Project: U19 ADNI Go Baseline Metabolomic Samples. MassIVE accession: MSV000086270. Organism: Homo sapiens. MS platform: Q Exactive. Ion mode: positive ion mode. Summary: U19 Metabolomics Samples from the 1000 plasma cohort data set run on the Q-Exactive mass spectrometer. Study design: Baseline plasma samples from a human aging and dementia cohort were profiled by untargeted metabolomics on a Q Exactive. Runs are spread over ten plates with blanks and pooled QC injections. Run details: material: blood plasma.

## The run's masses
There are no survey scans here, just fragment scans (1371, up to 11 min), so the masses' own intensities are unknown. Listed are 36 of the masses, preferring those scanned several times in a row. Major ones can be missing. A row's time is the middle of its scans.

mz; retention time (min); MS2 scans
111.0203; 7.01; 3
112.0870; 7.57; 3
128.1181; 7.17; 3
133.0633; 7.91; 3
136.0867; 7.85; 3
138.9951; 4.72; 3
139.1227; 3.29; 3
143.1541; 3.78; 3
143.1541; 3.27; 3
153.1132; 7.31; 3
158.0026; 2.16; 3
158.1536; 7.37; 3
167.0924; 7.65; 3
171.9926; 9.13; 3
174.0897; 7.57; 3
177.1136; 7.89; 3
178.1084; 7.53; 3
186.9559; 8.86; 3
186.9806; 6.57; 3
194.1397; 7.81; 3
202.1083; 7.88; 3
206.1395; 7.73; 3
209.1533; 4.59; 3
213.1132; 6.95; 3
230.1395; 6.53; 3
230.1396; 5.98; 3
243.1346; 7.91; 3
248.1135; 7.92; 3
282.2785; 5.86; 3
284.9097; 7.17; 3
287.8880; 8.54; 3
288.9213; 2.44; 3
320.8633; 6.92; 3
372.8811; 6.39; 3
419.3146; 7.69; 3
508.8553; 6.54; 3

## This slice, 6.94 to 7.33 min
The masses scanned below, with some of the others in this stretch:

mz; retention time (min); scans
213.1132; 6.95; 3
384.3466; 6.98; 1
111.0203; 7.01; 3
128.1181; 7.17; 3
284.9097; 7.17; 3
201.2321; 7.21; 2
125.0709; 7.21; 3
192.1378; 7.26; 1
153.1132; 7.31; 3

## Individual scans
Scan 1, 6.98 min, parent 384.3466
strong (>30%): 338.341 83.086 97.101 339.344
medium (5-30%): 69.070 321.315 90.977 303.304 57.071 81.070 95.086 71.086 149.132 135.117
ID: Ion C23H46NO3+, likely [M+H]+ of C23H45NO3; structure open. Confidence 0.94.
Candidates for C23H45NO3 [M+H]+, with the chance of each: 23-amino-23-oxotricosanoic acid, NC(=O)CCCCCCCCCCCCCCCCCCCCCC(=O)O, p=14%; something else, p=86%
Fragment ions: 57.071 = C4H9+; 69.070 = C5H9+; 71.086 = C5H11+; 81.070 = C6H9+; 83.086 = C6H11+; 95.086 = C7H11+; 97.101 = C7H13+; 135.117 = C10H15+; 149.132 = C11H17+; 303.304 = C22H39+; 321.315 = C22H41O+ loss of CH5NO2; 338.341 = C22H44NO+ loss of CH2O2

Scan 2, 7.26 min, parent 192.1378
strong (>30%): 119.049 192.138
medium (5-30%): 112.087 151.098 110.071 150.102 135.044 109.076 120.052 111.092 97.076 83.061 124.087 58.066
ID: Composition C12H18NO+; not identified further. Confidence 1.00.
Fragment ions: 58.066 = C3H8N+; 119.049 = C8H7O+ loss of C4H11N; 192.138 = C12H18NO+ (precursor)

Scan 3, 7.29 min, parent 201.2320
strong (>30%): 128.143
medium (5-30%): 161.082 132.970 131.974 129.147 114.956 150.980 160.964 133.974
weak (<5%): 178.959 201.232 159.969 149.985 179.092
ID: Ion C12H29N2+, likely [M+H]+ of C12H28N2; structure open. Confidence 0.92. Class: Organonitrogen compounds.
Candidates for C12H28N2 [M+H]+, with the chance of each: N,N,N',N'-tetraethylbutane-1,4-diamine, CCN(CC)CCCCN(CC)CC, p=34%; something else, p=66%
Fragment ions: 128.143 = C8H18N+ loss of C4H11N; 201.232 = C12H29N2+ (precursor)

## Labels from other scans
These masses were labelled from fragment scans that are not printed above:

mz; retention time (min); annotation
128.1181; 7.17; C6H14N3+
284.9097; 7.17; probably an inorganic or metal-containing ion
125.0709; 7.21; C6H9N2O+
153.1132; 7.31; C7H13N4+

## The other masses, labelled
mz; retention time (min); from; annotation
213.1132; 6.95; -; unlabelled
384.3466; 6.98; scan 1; probably C23H45NO3 [M+H]+
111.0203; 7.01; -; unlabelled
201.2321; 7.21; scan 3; probably C12H28N2 [M+H]+
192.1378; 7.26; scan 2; C12H18NO+